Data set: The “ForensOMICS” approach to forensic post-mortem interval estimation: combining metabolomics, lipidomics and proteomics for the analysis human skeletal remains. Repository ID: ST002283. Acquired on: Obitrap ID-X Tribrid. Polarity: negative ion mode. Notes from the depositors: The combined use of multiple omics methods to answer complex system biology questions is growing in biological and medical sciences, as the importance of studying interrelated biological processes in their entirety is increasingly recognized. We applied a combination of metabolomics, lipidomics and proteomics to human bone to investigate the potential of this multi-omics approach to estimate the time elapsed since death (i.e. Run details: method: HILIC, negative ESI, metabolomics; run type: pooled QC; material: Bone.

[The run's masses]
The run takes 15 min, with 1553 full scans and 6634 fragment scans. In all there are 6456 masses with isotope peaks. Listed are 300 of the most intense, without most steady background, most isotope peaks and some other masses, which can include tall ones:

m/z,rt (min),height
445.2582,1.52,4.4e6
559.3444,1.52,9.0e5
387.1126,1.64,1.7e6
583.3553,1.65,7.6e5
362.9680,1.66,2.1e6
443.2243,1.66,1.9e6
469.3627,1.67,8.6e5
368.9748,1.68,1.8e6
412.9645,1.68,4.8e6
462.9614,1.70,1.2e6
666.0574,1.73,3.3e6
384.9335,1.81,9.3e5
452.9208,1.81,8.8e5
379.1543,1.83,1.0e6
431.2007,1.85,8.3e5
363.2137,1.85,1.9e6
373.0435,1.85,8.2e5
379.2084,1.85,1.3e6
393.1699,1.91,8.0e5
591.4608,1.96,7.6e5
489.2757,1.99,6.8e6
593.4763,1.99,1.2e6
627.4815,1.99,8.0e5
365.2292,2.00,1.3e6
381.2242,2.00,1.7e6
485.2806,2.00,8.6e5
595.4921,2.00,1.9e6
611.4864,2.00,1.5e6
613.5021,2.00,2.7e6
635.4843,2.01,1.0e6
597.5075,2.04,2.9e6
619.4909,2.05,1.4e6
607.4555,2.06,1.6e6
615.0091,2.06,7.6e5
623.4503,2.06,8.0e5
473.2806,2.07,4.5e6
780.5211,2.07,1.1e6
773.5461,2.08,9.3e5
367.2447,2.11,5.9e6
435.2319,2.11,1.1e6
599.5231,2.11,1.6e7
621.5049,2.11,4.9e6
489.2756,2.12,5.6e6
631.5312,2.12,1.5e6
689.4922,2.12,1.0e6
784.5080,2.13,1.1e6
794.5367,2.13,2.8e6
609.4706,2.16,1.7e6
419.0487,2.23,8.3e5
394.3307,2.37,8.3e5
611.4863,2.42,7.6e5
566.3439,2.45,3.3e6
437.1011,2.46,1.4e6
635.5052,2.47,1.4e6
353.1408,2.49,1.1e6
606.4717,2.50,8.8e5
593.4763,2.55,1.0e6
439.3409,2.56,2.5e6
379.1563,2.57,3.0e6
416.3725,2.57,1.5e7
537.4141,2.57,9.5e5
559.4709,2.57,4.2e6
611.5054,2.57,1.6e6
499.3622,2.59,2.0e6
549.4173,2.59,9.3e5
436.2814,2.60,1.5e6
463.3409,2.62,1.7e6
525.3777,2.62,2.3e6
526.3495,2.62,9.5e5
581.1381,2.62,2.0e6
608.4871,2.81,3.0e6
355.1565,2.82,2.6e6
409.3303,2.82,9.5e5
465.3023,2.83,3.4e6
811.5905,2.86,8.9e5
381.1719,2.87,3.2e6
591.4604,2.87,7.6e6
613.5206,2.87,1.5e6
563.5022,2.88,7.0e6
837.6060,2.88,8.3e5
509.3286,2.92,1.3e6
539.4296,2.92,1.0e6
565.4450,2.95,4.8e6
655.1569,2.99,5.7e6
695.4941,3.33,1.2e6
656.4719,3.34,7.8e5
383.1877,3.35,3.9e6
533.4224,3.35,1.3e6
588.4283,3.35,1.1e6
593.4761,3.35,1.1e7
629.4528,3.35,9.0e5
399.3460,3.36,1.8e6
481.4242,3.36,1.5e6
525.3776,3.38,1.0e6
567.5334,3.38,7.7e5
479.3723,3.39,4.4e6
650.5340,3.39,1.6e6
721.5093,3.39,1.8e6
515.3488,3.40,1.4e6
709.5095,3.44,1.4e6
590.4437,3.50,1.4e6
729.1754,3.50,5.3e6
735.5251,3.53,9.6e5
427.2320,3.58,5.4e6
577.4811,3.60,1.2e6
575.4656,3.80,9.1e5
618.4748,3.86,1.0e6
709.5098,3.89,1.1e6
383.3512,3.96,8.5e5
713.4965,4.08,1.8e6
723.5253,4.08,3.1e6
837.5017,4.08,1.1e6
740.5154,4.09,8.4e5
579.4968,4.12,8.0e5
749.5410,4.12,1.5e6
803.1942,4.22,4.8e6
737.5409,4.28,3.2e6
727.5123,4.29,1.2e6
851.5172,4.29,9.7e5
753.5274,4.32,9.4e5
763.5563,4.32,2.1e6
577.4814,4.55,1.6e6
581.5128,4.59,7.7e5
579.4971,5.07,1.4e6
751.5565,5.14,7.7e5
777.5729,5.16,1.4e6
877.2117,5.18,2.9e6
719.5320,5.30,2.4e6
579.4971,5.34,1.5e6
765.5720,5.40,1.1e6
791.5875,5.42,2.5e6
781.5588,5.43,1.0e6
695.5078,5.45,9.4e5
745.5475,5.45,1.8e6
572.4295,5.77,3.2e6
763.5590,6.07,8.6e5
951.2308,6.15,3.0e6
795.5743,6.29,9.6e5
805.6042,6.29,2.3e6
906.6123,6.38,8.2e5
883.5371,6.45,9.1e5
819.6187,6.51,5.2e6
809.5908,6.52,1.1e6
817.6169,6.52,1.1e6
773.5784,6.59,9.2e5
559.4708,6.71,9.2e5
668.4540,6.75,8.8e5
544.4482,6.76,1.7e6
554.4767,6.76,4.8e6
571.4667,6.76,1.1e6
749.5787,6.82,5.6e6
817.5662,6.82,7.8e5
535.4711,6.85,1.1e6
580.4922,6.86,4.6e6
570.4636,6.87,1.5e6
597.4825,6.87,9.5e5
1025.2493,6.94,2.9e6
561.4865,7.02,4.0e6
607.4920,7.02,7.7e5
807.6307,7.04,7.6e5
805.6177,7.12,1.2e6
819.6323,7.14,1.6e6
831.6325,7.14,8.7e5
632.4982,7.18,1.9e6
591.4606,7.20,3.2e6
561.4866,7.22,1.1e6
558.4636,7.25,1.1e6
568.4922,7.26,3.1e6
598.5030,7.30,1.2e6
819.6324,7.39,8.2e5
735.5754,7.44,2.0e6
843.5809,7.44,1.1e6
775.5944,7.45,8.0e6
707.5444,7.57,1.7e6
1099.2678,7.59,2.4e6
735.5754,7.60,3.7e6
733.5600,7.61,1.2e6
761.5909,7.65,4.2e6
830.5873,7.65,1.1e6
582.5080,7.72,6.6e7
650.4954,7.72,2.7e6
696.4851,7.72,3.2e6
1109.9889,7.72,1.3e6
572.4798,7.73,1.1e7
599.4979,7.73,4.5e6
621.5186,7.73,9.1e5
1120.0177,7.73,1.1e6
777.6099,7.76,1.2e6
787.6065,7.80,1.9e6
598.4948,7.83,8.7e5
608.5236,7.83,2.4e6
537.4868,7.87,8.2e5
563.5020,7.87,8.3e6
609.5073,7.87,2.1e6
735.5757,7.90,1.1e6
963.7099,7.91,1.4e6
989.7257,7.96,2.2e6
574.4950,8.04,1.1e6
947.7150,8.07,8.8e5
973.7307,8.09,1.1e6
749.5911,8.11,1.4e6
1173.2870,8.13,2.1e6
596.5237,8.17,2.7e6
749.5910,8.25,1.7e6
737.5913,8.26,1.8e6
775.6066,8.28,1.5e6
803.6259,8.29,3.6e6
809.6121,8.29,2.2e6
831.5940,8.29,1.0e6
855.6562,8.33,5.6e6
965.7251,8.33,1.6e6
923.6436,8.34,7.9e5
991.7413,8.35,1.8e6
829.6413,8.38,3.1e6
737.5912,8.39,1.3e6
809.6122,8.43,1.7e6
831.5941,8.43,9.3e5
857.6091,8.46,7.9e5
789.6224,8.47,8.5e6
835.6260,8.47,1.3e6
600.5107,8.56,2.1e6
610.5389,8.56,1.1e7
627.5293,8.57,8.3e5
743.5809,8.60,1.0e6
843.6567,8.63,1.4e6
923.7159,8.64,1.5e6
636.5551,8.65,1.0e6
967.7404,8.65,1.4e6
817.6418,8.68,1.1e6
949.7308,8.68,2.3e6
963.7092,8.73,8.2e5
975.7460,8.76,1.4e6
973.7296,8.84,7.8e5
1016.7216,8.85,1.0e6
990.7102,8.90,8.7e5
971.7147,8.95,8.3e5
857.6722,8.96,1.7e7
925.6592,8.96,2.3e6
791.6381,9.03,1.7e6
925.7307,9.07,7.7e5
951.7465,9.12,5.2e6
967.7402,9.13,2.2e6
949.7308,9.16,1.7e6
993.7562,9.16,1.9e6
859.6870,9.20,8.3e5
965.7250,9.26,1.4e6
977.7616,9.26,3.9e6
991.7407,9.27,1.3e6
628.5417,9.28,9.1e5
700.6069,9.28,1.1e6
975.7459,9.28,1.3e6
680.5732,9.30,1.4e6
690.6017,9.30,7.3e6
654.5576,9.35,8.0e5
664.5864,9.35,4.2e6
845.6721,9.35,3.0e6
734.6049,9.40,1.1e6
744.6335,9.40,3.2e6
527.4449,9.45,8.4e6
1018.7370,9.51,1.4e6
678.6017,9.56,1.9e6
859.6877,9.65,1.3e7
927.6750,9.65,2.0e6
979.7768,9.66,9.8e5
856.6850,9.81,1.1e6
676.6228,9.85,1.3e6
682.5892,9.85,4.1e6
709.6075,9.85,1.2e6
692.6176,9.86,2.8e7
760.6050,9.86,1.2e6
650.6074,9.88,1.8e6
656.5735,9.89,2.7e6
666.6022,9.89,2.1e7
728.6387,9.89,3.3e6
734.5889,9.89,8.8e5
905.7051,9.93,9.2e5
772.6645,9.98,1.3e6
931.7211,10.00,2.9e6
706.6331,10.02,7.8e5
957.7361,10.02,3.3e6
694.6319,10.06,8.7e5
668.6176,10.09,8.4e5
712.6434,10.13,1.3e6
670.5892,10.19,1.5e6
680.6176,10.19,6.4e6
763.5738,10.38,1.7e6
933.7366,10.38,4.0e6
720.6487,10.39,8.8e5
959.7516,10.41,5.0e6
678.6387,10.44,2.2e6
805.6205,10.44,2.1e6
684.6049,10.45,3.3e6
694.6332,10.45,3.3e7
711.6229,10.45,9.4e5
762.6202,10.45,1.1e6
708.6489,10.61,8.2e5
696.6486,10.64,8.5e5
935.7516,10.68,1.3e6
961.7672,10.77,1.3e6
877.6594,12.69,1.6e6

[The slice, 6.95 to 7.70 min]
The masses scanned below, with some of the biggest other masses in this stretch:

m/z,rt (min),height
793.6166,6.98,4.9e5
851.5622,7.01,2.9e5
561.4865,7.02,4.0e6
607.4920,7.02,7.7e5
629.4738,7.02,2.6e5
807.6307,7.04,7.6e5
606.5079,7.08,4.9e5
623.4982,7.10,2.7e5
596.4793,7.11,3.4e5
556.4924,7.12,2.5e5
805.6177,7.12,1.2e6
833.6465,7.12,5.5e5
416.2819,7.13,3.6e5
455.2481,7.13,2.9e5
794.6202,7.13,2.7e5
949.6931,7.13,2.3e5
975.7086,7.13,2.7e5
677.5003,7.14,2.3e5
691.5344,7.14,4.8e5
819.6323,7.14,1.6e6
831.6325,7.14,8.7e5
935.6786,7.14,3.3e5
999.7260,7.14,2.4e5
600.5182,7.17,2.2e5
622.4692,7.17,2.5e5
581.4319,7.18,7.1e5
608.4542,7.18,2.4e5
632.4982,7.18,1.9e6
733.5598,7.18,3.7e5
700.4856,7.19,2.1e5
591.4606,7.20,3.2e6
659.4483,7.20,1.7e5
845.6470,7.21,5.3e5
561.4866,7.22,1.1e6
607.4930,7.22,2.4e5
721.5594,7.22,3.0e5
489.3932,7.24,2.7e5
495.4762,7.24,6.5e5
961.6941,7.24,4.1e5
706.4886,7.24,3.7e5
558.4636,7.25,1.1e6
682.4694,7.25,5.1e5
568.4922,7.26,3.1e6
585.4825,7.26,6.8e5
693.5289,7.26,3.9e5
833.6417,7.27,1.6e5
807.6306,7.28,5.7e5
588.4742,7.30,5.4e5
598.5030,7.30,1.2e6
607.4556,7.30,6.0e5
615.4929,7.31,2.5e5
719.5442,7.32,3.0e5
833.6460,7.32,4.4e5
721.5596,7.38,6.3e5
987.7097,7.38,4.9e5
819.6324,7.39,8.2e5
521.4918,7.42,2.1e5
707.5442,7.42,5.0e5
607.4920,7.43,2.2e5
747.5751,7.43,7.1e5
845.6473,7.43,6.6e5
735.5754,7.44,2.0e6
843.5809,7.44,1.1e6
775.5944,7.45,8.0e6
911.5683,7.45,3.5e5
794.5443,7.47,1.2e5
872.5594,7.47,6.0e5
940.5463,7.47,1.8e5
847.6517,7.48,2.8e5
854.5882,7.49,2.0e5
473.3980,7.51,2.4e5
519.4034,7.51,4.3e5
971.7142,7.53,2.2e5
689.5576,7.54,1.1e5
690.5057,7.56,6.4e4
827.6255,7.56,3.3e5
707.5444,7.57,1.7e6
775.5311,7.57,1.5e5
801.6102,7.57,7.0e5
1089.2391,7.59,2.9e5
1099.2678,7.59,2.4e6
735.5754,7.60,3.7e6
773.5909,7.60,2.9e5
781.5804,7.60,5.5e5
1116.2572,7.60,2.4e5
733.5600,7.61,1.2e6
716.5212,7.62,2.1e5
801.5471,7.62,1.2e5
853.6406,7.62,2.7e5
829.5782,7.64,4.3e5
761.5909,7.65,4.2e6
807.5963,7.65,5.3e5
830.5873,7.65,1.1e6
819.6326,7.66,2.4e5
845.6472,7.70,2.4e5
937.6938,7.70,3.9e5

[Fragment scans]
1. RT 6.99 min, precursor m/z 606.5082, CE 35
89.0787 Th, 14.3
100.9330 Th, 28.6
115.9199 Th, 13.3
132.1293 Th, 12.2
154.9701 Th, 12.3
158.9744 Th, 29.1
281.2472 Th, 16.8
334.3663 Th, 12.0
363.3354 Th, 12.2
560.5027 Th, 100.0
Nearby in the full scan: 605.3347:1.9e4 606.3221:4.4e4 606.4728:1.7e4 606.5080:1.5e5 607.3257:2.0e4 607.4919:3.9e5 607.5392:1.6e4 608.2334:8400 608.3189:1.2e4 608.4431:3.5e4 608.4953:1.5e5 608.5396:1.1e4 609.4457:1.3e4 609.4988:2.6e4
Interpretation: Ion formula C37H68NO5-; adduct and structure open.

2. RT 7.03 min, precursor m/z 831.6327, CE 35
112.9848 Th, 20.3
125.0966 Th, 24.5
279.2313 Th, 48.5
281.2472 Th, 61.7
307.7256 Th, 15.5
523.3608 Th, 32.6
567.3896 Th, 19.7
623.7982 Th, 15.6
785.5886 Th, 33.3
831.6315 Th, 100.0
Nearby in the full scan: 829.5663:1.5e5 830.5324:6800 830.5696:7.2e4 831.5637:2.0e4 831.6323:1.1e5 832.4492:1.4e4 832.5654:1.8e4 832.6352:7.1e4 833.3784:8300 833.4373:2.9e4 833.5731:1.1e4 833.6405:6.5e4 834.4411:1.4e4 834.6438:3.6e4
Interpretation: Best ion formula, uncertain: C50H87O9-.
Annotated peaks: 125.0966: C8H13O- | 279.2313: C18H31O2- | 281.2472: C18H33O2- | 523.3608: C30H51O7- | 567.3896: C32H55O8- | 785.5886: C48H81O8- | 831.6315: C50H87O9- (precursor)

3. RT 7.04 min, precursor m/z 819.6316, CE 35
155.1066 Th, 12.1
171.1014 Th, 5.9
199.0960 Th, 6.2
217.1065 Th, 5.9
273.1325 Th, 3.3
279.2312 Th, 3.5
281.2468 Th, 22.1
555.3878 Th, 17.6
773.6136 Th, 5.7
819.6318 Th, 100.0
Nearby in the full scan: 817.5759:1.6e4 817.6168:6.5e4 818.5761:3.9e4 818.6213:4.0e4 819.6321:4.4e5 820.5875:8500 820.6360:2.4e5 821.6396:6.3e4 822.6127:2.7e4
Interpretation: Best ion formula, uncertain: C49H87O9-.
Annotated peaks: 155.1066: C9H15O2- | 171.1014: C9H15O3- | 199.0960: C10H15O4- | 217.1065: C10H17O5- | 273.1325: C13H21O6- | 279.2312: C18H31O2- | 281.2468: C18H33O2- | 555.3878: C31H55O8- | 819.6318: C49H87O9- (precursor)

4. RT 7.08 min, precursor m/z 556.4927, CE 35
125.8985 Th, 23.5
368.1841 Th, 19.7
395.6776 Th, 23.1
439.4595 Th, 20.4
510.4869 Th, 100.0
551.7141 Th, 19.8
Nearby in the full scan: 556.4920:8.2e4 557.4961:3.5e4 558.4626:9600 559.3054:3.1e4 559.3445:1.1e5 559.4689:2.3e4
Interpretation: Best ion formula, uncertain: C33H66NO5-.

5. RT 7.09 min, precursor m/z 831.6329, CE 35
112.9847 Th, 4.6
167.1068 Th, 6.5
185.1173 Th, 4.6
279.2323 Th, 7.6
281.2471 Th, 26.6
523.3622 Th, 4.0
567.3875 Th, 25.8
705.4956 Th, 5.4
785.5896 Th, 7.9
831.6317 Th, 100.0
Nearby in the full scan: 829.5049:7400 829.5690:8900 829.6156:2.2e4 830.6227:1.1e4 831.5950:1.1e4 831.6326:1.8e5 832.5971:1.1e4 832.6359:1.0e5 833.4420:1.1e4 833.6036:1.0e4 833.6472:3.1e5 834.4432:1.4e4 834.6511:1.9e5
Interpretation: Best ion formula, uncertain: C50H87O9-.
Annotated peaks: 167.1068: C10H15O2- | 185.1173: C10H17O3- | 279.2323: C18H31O2- | 281.2471: C18H33O2- | 523.3622: C30H51O7- | 567.3875: C32H55O8- | 705.4956: C41H69O9- | 785.5896: C48H81O8- | 831.6317: C50H87O9- (precursor)

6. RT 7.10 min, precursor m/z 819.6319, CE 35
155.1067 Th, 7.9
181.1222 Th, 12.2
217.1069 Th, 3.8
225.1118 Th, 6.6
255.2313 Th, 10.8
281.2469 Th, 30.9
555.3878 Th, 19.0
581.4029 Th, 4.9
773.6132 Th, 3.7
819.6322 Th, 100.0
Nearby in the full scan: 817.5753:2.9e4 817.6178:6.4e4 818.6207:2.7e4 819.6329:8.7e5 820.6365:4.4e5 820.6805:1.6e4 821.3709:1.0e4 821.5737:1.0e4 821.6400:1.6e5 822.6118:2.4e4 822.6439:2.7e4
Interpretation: Best ion formula, uncertain: C49H87O9-.
Annotated peaks: 155.1067: C9H15O2- | 181.1222: C11H17O2- | 217.1069: C10H17O5- | 225.1118: C12H17O4- | 255.2313: C16H31O2- | 281.2469: C18H33O2- | 555.3878: C31H55O8- | 581.4029: C33H57O8- | 819.6322: C49H87O9- (precursor)

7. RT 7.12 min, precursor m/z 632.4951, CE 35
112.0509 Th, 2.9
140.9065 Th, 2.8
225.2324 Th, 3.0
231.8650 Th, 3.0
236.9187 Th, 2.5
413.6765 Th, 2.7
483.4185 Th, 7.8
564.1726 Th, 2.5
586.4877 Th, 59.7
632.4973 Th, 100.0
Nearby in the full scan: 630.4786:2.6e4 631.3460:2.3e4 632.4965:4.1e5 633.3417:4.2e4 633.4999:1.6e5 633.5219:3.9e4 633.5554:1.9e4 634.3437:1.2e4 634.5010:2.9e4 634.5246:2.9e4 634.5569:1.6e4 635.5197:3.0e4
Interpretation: Neutral losses: CH2O2 to 586.4877. Formula candidates: C37H66N3O5-, score 0.11. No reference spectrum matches.

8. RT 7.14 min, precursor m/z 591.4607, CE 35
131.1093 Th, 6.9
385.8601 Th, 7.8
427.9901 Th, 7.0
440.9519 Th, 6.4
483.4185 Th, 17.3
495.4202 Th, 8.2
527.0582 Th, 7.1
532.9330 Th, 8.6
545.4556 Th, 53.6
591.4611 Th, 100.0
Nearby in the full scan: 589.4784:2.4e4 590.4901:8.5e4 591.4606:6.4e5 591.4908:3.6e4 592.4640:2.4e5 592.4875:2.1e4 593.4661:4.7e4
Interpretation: Best ion formula, uncertain: C36H63O6-. A better scan would help confirm this.
Annotated peaks: 483.4185: C33H55O2- | 495.4202: C34H55O2- | 545.4556: C35H61O4- | 591.4611: C36H63O6- (precursor)

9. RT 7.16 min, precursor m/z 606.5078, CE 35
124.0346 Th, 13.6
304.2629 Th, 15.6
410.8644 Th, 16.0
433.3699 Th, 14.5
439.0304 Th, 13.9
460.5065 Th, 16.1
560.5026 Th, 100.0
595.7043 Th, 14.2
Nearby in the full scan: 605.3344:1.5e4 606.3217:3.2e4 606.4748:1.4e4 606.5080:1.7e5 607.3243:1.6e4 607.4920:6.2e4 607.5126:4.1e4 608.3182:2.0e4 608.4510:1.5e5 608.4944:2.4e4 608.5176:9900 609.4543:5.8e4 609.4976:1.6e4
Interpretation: Best ion formula, uncertain: C37H68NO5-.
Annotated peaks: 304.2629: C20H34NO- | 433.3699: C28H49O3- | 560.5026: C36H66NO3-

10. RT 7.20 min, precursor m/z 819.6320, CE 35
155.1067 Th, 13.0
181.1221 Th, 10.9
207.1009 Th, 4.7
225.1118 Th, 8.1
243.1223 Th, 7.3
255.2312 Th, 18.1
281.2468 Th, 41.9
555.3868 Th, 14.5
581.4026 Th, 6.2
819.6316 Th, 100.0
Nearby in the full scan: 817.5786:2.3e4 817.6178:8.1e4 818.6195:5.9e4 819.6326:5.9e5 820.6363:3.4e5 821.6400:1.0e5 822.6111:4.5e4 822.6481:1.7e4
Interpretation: Best ion formula, uncertain: C49H87O9-.
Annotated peaks: 155.1067: C9H15O2- | 181.1221: C11H17O2- | 207.1009: C12H15O3- | 225.1118: C12H17O4- | 243.1223: C12H19O5- | 255.2312: C16H31O2- | 281.2468: C18H33O2- | 555.3868: C31H55O8- | 581.4026: C33H57O8- | 819.6316: C49H87O9- (precursor)

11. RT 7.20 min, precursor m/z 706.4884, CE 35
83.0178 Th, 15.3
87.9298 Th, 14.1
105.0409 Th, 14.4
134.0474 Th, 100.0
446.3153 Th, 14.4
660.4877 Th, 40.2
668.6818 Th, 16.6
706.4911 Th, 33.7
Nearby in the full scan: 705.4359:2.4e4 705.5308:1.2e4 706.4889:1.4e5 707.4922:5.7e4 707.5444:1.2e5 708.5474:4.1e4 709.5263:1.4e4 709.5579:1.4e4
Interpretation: Best ion formula, uncertain: C41H64N5O5-. A better scan would help confirm this.
Candidates for C40H63N5O3 [M+HCOO]-, with the chance of each: adenosylhopane, CC(CCC1OC(n2cnc3c(N)ncnc32)C(O)C1O)C1CCC2(C)C1CCC1(C)C2CCC2C3(C)CCCC(C)(C)C3CCC21C (0.22) | CC(CCC1OC(n2cnc3c(N)ncnc32)C(O)C1O)C1CC2CCC3(C)C(CCC4C5(C)CCCC(C)(C)C5CCC43C)C2(C)C1 (0.07) | other (0.71)
Annotated peaks: 134.0474: C5H4N5- | 660.4877: C40H62N5O3- | 706.4911: C41H64N5O5- (precursor)

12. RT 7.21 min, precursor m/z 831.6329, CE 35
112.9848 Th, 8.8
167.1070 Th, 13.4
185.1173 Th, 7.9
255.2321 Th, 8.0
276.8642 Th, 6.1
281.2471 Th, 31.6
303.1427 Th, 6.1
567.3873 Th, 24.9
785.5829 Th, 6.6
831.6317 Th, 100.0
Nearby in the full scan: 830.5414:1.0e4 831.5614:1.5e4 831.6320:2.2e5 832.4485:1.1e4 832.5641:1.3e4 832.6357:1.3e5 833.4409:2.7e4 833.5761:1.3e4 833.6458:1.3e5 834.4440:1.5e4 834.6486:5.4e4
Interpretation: Best ion formula, uncertain: C50H87O9-.
Annotated peaks: 167.1070: C10H15O2- | 185.1173: C10H17O3- | 255.2321: C16H31O2- | 281.2471: C18H33O2- | 303.1427: C14H23O7- | 567.3873: C32H55O8- | 785.5829: C48H81O8- | 831.6317: C50H87O9- (precursor)

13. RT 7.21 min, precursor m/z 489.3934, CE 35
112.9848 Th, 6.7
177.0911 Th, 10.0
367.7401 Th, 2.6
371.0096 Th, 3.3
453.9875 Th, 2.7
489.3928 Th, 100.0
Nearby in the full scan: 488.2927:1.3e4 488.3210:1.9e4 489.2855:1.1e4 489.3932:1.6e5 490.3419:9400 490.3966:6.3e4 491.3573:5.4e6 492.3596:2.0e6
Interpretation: Best ion formula, uncertain: C31H53O4-.

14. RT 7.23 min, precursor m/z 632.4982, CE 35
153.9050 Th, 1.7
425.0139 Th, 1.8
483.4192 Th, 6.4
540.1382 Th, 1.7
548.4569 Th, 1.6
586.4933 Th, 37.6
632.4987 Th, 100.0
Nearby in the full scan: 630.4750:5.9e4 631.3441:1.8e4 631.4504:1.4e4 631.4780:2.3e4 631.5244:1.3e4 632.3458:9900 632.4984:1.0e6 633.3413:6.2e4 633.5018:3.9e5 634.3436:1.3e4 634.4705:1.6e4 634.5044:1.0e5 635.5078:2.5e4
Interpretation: Neutral losses: CH2O2 to 586.4933. Formula candidates: C37H66N3O5-, score 0.21. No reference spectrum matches.

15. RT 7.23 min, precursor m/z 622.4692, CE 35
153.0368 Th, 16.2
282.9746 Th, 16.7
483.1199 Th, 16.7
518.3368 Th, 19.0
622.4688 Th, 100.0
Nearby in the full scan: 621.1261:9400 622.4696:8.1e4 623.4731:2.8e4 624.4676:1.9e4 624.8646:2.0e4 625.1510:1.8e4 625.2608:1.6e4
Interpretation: Best ion formula, uncertain: C36H64NO7-. A better scan would help confirm this.

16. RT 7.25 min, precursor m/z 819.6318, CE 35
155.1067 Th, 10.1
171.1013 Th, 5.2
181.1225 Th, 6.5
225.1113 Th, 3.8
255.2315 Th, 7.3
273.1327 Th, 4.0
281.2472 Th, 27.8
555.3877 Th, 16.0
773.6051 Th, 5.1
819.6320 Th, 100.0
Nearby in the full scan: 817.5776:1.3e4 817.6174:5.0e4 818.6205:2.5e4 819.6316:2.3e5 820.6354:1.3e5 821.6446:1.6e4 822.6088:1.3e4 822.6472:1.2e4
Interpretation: Best ion formula, uncertain: C49H87O9-.
Annotated peaks: 155.1067: C9H15O2- | 171.1013: C9H15O3- | 181.1225: C11H17O2- | 225.1113: C12H17O4- | 255.2315: C16H31O2- | 273.1327: C13H21O6- | 281.2472: C18H33O2- | 555.3877: C31H55O8- | 819.6320: C49H87O9- (precursor)

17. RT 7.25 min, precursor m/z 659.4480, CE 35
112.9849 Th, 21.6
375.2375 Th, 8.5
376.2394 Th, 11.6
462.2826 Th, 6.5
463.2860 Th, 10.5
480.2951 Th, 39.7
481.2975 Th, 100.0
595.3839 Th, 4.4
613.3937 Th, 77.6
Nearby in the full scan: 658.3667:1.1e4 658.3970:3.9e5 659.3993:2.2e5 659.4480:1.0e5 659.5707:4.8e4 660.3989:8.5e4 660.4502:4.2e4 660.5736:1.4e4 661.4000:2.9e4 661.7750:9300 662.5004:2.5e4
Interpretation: Elutes with scan 8, and together they fit one molecule, C35H62O4, as [M+HCOO]- there and [M+HCOO+HCOONa]- here. That would make the ion C37H64NaO8-.

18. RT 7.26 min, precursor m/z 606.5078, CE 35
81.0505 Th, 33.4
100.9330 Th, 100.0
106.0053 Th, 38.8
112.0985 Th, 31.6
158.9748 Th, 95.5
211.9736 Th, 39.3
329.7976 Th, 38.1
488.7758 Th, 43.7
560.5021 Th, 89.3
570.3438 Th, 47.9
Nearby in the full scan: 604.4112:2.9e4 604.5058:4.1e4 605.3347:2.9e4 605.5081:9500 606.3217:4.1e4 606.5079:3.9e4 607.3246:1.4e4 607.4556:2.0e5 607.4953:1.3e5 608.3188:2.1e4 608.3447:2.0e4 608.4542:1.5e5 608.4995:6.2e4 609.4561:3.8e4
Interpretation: Best ion formula, uncertain: C37H68NO5-. Some main peaks are unassigned, so the spectrum may be mixed. The spectrum may be mixed.

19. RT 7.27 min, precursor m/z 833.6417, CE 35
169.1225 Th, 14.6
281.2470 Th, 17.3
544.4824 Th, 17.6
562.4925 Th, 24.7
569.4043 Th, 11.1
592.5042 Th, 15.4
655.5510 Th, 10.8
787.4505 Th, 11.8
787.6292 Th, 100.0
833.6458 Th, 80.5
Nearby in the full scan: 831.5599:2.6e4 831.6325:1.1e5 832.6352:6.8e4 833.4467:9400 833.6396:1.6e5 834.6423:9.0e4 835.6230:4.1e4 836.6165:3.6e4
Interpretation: Best ion formula, uncertain: C50H89O9-. A better scan would help confirm this.

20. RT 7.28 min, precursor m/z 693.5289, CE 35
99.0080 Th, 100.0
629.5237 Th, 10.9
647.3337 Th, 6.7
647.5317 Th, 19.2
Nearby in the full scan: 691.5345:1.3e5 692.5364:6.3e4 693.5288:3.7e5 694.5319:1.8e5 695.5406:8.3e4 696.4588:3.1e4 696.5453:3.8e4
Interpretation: C41H73O8-; most likely C41H74O8 as [M-H]-. No structure assigned. Likely class: Glycerolipids. A better scan would help confirm this.
Annotated peaks: 99.0080: C4H3O3-

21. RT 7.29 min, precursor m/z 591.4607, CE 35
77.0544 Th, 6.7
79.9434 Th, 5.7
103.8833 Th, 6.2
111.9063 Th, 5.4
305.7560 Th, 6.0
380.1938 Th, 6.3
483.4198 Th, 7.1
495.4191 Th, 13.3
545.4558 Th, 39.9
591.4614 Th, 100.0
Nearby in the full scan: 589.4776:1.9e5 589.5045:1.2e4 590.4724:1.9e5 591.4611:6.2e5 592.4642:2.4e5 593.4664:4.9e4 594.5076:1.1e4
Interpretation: Best ion formula, uncertain: C36H63O6-. A better scan would help confirm this.
Annotated peaks: 483.4198: C33H55O2- | 495.4191: C34H55O2- | 545.4558: C35H61O4- | 591.4614: C36H63O6- (precursor)

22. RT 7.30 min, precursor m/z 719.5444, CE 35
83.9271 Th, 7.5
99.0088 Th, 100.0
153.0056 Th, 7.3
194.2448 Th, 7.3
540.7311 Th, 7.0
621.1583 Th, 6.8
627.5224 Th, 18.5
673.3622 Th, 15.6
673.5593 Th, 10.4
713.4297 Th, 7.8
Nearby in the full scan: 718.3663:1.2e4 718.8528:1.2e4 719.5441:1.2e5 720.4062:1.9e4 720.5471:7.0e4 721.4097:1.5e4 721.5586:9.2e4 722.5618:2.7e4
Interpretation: Best ion formula, uncertain: C43H75O8-.
Annotated peaks: 99.0088: C4H3O3- | 627.5224: C37H71O7-

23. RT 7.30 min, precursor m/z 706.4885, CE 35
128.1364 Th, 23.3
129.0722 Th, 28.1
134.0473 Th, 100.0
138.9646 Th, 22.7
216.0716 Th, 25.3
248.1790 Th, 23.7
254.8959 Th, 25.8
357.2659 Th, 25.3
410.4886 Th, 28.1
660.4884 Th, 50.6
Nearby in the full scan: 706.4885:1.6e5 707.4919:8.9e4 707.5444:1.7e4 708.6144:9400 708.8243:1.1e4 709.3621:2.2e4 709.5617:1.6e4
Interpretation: Best ion formula, uncertain: C41H64N5O5-.
Candidates for C40H63N5O3 [M+HCOO]-, with the chance of each: adenosylhopane, CC(CCC1OC(n2cnc3c(N)ncnc32)C(O)C1O)C1CCC2(C)C1CCC1(C)C2CCC2C3(C)CCCC(C)(C)C3CCC21C (0.22) | other (0.78)
Annotated peaks: 134.0473: C5H4N5- | 216.0716: C6H10N5O4- | 660.4884: C40H62N5O3-

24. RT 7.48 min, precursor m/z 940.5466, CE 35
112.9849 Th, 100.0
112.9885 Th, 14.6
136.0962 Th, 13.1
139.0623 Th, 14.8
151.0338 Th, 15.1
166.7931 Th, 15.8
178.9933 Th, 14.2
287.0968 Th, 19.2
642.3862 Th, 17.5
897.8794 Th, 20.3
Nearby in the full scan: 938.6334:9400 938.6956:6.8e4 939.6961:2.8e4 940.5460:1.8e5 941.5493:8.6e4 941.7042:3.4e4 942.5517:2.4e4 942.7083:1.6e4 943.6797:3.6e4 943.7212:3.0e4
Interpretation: Best ion formula, uncertain: C52H78NO14-. A better scan would help confirm this. Some main peaks are unassigned, so the spectrum may be mixed.

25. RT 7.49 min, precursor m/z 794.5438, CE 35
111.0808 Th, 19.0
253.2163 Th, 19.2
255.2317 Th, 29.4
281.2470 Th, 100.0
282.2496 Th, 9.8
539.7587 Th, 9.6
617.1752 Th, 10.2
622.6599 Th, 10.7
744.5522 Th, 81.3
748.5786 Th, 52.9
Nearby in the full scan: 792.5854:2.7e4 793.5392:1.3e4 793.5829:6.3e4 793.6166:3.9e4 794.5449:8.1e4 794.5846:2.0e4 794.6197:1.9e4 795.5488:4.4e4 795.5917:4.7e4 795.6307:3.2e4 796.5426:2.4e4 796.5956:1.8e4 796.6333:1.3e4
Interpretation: Best ion formula, uncertain: C42H82ClNO8P-.
Annotated peaks: 111.0808: C7H11O- | 253.2163: C16H29O2- | 255.2317: C16H31O2- | 281.2470: C18H33O2-

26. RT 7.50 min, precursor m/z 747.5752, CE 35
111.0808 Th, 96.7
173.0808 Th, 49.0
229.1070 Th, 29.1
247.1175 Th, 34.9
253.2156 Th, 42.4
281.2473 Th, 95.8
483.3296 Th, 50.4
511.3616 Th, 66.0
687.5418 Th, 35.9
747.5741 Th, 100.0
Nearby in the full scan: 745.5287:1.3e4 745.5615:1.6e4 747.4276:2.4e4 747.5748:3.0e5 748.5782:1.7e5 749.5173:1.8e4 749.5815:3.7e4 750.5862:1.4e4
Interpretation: C45H79O8-; most likely C45H80O8 as [M-H]-. No structure assigned.
Annotated peaks: 111.0808: C7H11O- | 173.0808: C8H13O4- | 229.1070: C11H17O5- | 247.1175: C11H19O6- | 253.2156: C16H29O2- | 281.2473: C18H33O2- | 483.3296: C27H47O7- | 511.3616: C29H51O7- | 747.5741: C45H79O8- (precursor)

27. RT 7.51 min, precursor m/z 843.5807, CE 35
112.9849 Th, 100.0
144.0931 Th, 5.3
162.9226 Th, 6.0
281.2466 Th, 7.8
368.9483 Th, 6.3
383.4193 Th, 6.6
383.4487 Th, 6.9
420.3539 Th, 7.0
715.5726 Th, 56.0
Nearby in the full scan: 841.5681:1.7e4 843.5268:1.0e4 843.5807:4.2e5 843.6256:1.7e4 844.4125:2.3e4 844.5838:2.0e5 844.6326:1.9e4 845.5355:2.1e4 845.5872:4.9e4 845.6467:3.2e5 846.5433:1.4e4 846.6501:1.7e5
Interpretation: Best ion formula, uncertain: C43H85N2NaO10P-. This ion alone may not settle the call.
Annotated peaks: 112.9849: C2H2NaO4-

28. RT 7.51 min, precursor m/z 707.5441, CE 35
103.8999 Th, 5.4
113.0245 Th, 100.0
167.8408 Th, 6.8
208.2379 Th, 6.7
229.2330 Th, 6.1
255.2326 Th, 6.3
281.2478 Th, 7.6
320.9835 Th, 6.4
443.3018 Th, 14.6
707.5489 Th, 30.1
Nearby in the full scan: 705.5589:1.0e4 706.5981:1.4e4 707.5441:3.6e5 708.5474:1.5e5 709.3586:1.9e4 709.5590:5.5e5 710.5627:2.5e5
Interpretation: Best ion formula, uncertain: C42H75O8-.
Annotated peaks: 113.0245: C5H5O3- | 255.2326: C16H31O2- | 281.2478: C18H33O2- | 443.3018: C24H43O7- | 707.5489: C42H75O8- (precursor)

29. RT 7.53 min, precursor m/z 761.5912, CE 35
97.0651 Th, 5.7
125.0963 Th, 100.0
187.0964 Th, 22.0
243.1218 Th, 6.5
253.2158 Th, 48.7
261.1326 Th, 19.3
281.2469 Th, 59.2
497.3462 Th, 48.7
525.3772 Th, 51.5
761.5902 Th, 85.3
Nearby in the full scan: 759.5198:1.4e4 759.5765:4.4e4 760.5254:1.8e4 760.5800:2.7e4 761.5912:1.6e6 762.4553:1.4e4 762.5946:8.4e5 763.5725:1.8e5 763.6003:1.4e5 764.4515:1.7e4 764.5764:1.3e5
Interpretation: Best ion formula, uncertain: C46H81O8-.
Annotated peaks: 97.0651: C6H9O- | 125.0963: C8H13O- | 187.0964: C9H15O4- | 243.1218: C12H19O5- | 253.2158: C16H29O2- | 261.1326: C12H21O6- | 281.2469: C18H33O2- | 497.3462: C28H49O7- | 525.3772: C30H53O7- | 761.5902: C46H81O8- (precursor)

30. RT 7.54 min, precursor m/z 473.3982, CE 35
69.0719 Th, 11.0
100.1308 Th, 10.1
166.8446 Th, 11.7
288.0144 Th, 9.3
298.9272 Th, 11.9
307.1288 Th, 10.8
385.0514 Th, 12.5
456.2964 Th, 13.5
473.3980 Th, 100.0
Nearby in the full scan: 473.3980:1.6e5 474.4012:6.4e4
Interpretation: Best ion formula, uncertain: C31H53O3-. This ion alone may not settle the call.

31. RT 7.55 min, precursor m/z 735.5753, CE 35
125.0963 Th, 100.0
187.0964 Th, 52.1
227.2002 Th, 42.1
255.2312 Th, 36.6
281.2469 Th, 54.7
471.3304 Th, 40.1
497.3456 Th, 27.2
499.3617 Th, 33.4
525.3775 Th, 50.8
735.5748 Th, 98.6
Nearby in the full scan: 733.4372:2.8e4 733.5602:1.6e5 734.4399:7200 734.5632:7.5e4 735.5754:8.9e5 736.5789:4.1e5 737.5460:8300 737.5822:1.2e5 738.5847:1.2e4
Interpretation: C44H79O8-; most likely C44H80O8 as [M-H]-. No structure assigned.
Annotated peaks: 125.0963: C8H13O- | 187.0964: C9H15O4- | 227.2002: C14H27O2- | 255.2312: C16H31O2- | 281.2469: C18H33O2- | 471.3304: C26H47O7- | 497.3456: C28H49O7- | 499.3617: C28H51O7- | 525.3775: C30H53O7- | 735.5748: C44H79O8- (precursor)

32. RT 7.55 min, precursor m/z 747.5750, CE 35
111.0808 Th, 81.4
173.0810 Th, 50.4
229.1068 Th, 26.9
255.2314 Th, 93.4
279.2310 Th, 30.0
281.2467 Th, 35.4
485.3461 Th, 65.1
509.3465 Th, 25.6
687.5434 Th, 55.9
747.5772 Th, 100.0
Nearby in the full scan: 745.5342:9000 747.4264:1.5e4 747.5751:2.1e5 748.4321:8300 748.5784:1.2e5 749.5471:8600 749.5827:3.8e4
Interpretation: Best ion formula, uncertain: C45H79O8-.
Annotated peaks: 111.0808: C7H11O- | 173.0810: C8H13O4- | 229.1068: C11H17O5- | 255.2314: C16H31O2- | 279.2310: C18H31O2- | 281.2467: C18H33O2- | 485.3461: C27H49O7- | 509.3465: C29H49O7- | 747.5772: C45H79O8- (precursor)

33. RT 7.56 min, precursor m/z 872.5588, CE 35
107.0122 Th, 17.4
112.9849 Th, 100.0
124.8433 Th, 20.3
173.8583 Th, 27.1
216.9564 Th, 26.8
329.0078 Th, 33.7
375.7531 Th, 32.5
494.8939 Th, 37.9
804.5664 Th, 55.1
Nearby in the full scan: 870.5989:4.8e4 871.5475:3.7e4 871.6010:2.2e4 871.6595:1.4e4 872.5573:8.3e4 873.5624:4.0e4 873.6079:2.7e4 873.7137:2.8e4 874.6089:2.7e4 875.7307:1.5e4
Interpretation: Best ion formula, uncertain: C44H84NNaO12P-. This ion alone may not settle the call.

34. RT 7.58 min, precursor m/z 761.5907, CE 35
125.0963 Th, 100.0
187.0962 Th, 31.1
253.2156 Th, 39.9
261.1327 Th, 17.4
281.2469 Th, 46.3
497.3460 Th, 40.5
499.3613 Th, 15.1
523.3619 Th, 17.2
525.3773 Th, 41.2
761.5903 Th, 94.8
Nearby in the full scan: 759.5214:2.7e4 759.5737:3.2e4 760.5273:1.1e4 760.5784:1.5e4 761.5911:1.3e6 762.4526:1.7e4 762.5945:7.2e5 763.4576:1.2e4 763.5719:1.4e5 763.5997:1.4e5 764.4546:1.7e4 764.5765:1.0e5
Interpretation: Best ion formula, uncertain: C46H81O8-.
Annotated peaks: 125.0963: C8H13O- | 187.0962: C9H15O4- | 253.2156: C16H29O2- | 261.1327: C12H21O6- | 281.2469: C18H33O2- | 497.3460: C28H49O7- | 499.3613: C28H51O7- | 523.3619: C30H51O7- | 525.3773: C30H53O7- | 761.5903: C46H81O8- (precursor)

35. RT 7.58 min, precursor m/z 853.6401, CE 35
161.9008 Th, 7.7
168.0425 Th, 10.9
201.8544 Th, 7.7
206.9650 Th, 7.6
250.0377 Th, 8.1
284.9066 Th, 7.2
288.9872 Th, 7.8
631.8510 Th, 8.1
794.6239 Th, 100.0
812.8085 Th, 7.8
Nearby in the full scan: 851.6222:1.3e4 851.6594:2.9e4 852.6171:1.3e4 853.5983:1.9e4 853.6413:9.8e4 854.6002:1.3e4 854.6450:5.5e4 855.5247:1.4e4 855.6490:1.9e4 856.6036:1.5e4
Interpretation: Ion formula C48H90N2O8P-; adduct and structure open. A better scan would help confirm this.
Annotated peaks: 168.0425: C4H11NO4P-

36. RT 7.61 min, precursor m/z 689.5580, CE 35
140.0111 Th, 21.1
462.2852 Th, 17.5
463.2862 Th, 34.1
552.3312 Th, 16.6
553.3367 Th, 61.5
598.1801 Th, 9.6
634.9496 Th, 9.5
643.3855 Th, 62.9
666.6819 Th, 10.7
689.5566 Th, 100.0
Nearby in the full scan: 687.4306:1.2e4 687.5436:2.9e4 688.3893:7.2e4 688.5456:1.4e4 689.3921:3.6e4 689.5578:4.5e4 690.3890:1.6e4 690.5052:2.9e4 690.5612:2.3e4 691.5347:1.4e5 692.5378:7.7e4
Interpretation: Best ion formula, uncertain: C38H78N2O6P-. A better scan would help confirm this. Some main peaks are unassigned, so the spectrum may be mixed.

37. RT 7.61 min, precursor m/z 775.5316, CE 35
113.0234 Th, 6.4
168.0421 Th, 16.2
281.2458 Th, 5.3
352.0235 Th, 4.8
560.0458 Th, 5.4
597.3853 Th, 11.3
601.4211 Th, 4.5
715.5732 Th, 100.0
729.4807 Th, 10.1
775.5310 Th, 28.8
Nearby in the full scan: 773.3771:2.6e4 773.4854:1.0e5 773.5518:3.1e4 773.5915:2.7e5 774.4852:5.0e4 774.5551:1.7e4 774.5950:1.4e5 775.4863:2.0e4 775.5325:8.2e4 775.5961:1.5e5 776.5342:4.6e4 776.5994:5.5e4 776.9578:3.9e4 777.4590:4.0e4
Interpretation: Best ion formula, uncertain: C43H76NaO10-. This ion alone may not settle the call. Some main peaks are unassigned, so the spectrum may be mixed. The spectrum may be mixed.

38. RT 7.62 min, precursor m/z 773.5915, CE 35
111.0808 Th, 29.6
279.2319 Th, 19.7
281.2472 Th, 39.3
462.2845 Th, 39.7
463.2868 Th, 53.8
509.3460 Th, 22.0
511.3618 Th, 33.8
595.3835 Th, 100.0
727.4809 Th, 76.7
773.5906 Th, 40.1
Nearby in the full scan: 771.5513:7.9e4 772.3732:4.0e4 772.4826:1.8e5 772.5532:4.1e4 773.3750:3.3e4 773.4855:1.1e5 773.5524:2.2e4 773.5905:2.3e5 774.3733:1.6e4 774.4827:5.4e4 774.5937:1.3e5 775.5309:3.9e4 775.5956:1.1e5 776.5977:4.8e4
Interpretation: Ion formula C47H81O8-; adduct and structure open. Some main peaks are unassigned, so the spectrum may be mixed.

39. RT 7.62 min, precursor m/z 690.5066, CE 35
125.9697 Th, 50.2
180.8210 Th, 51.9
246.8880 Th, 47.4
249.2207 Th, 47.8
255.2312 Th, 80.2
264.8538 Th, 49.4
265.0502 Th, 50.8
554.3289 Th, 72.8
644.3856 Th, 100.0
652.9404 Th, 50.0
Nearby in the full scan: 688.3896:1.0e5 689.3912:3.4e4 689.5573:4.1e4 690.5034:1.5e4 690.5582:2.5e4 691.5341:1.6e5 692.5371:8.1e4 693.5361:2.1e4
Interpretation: Ion formula C37H73NO8P-; adduct and structure open. A better scan would help confirm this. Some main peaks are unassigned, so the spectrum may be mixed. The spectrum may be mixed.

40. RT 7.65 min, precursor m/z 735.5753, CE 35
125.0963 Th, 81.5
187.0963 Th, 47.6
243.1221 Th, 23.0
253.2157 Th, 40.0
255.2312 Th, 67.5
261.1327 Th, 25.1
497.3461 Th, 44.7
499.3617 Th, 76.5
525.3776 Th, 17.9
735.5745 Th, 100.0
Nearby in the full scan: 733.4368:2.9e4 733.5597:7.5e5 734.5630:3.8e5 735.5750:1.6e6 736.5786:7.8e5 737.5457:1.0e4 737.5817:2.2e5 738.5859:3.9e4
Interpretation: C44H79O8-; most likely C44H80O8 as [M-H]-. No structure assigned. Likely class: Glycerolipids.
Annotated peaks: 125.0963: C8H13O- | 187.0963: C9H15O4- | 243.1221: C12H19O5- | 253.2157: C16H29O2- | 255.2312: C16H31O2- | 261.1327: C12H21O6- | 497.3461: C28H49O7- | 499.3617: C28H51O7- | 525.3776: C30H53O7- | 735.5745: C44H79O8- (precursor)

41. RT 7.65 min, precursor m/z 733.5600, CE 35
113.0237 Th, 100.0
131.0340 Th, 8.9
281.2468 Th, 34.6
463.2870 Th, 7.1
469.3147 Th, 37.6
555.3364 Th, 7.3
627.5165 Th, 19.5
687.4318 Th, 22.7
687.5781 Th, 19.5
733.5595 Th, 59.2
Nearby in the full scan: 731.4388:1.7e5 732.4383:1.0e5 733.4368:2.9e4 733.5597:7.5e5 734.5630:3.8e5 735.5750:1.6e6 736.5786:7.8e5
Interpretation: C44H77O8-; most likely C44H78O8 as [M-H]-. No structure assigned. Likely class: Glycerolipids.
Annotated peaks: 113.0237: C5H5O3- | 131.0340: C5H7O4- | 281.2468: C18H33O2- | 469.3147: C26H45O7- | 627.5165: C37H71O7- | 733.5595: C44H77O8- (precursor)

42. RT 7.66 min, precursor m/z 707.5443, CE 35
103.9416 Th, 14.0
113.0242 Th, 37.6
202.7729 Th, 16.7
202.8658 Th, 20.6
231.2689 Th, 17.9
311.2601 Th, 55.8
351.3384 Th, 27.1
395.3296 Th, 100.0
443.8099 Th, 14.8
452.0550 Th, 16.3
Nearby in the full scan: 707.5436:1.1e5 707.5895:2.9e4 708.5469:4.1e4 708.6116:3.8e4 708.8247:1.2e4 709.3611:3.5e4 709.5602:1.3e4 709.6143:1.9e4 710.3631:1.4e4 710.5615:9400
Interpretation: Best ion formula, uncertain: C42H75O8-. A better scan would help confirm this. Some main peaks are unassigned, so the spectrum may be mixed.

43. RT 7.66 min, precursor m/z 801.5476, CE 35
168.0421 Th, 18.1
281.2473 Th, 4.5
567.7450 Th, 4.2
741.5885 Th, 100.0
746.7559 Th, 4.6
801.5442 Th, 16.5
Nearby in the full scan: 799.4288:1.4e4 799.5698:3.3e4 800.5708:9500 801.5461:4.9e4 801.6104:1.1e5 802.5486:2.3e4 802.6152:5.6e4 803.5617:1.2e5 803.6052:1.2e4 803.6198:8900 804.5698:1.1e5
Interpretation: Appears at about the same time as scan 41, and the two masses fit one molecule, C44H78O8, as [M-H]- there and [M-H+HCOONa]- here. The ion is then C45H78NaO10-.

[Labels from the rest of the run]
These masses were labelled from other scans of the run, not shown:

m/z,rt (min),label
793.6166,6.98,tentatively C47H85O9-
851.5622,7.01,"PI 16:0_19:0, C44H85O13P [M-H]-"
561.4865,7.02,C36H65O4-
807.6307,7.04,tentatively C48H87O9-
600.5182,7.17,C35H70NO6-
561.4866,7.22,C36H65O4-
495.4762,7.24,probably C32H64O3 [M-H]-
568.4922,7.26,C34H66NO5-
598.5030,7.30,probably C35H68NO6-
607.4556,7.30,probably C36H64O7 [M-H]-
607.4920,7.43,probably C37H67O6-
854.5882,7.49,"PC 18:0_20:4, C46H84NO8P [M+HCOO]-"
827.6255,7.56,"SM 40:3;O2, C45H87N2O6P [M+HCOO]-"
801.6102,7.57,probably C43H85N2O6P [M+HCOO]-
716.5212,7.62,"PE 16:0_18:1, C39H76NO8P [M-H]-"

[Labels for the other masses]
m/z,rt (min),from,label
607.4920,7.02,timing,probably [M+HCOO]- of the molecule that gives 561.4865 (C36H66O4)
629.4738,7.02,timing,probably [M-H+HCOONa]- of the molecule that gives 561.4865 (C36H66O4)
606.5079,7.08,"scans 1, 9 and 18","probably C37H68NO5-, which with 596.4793 and 623.4982 fits [M+HCOO]- of C36H67NO3"
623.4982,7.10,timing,probably [M+NO3]- of the molecule that gives 606.5079 (C36H67NO3)
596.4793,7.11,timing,probably [M+Cl]- of the molecule that gives 606.5079 (C36H67NO3)
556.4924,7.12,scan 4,tentatively C33H66NO5-
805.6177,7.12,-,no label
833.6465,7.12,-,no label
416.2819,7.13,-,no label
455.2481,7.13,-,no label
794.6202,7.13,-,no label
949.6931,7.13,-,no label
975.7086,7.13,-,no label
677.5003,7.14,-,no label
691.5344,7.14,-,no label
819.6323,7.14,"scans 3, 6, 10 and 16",tentatively C49H87O9-
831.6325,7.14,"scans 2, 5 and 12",tentatively C50H87O9-
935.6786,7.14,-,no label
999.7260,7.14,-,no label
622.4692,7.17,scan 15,tentatively C36H64NO7-
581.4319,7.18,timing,probably [M+Cl]- of the molecule that gives 591.4606 (tentatively C35H62O4)
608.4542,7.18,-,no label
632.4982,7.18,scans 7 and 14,no label
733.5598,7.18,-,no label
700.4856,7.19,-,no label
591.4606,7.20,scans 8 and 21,"tentatively C36H63O6-, which with 581.4319 and 659.4483 fits [M+HCOO]- of C35H62O4"
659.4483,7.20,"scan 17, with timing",probably [M+HCOO+HCOONa]- of the molecule that gives 591.4606 (tentatively C35H62O4)
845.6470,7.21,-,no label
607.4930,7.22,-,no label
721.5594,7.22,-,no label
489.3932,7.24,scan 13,tentatively C31H53O4-
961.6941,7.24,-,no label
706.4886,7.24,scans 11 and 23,tentatively C41H64N5O5-
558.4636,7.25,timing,probably [M+Cl]- of the molecule that gives 568.4922 (C33H65NO3)
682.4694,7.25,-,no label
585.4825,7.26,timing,probably [M+NO3]- of the molecule that gives 568.4922 (C33H65NO3)
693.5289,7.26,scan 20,probably C41H74O8 [M-H]-
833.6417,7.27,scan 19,tentatively C50H89O9-
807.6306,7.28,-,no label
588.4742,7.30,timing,probably [M+Cl]- of the molecule that gives 598.5030 (C34H67NO4)
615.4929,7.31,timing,probably [M+NO3]- of the molecule that gives 598.5030 (C34H67NO4)
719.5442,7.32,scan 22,tentatively C43H75O8-
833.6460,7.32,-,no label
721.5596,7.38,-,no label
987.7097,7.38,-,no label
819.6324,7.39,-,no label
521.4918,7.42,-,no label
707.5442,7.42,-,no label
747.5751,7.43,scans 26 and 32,probably C45H80O8 [M-H]-
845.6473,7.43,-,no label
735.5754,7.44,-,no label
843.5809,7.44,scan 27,tentatively C43H85N2NaO10P-
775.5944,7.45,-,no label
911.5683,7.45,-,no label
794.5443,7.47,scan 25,tentatively C42H82ClNO8P-
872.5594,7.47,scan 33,tentatively C44H84NNaO12P-
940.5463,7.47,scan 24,tentatively C52H78NO14- (the spectrum may be mixed)
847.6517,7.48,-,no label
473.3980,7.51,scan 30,tentatively C31H53O3-
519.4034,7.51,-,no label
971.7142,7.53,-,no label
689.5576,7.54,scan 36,tentatively C38H78N2O6P- (the spectrum may be mixed)
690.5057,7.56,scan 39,probably C37H73NO8P- (the spectrum may be mixed)
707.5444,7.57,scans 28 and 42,tentatively C42H75O8-
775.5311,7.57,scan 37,tentatively C43H76NaO10- (the spectrum may be mixed)
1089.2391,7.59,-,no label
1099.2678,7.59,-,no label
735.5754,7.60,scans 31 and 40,probably C44H80O8 [M-H]-
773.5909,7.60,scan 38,probably C47H81O8- (the spectrum may be mixed)
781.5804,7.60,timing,probably [M+HCOO]- of the molecule that gives 735.5754 (C44H80O8)
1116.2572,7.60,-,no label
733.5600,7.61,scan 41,probably C44H78O8 [M-H]-
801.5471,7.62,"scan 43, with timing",probably [M-H+HCOONa]- of the molecule that gives 733.5600 (C44H78O8)
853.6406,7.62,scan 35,probably C48H90N2O8P-
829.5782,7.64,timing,probably [M-H+HCOONa]- of the molecule that gives 761.5909 (tentatively C46H82O8)
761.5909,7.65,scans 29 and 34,"tentatively C46H81O8-, which with 807.5963 and 829.5782 fits [M-H]- of C46H82O8"
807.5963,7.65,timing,probably [M+HCOO]- of the molecule that gives 761.5909 (tentatively C46H82O8)
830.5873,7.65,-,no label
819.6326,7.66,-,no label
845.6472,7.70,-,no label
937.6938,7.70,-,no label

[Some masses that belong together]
- At 7.02 min, 3 masses probably come from one molecule, C36H66O4: 561.4865 [M-H]-, 607.4920 [M+HCOO]- and 629.4738 [M-H+HCOONa]-.
- At 7.08 min, 3 masses probably come from one molecule, C36H67NO3: 606.5079 [M+HCOO]-, 596.4793 [M+Cl]- and 623.4982 [M+NO3]-.
- At 7.20 min, 3 masses probably come from one molecule, C35H62O4: 591.4606 [M+HCOO]-, 581.4319 [M+Cl]- and 659.4483 [M+HCOO+HCOONa]-.
- At 7.26 min, 3 masses probably come from one molecule, C33H65NO3: 568.4922 [M+HCOO]-, 558.4636 [M+Cl]- and 585.4825 [M+NO3]-.
- At 7.30 min, 3 masses probably come from one molecule, C34H67NO4: 598.5030 [M+HCOO]-, 588.4742 [M+Cl]- and 615.4929 [M+NO3]-.
- At 7.60 min, 2 masses probably come from one molecule, C44H80O8: 735.5754 [M-H]- and 781.5804 [M+HCOO]-.
- At 7.61 min, 2 masses probably come from one molecule, C44H78O8: 733.5600 [M-H]- and 801.5471 [M-H+HCOONa]-.
- At 7.65 min, 3 masses probably come from one molecule, C46H82O8: 761.5909 [M-H]-, 807.5963 [M+HCOO]- and 829.5782 [M-H+HCOONa]-.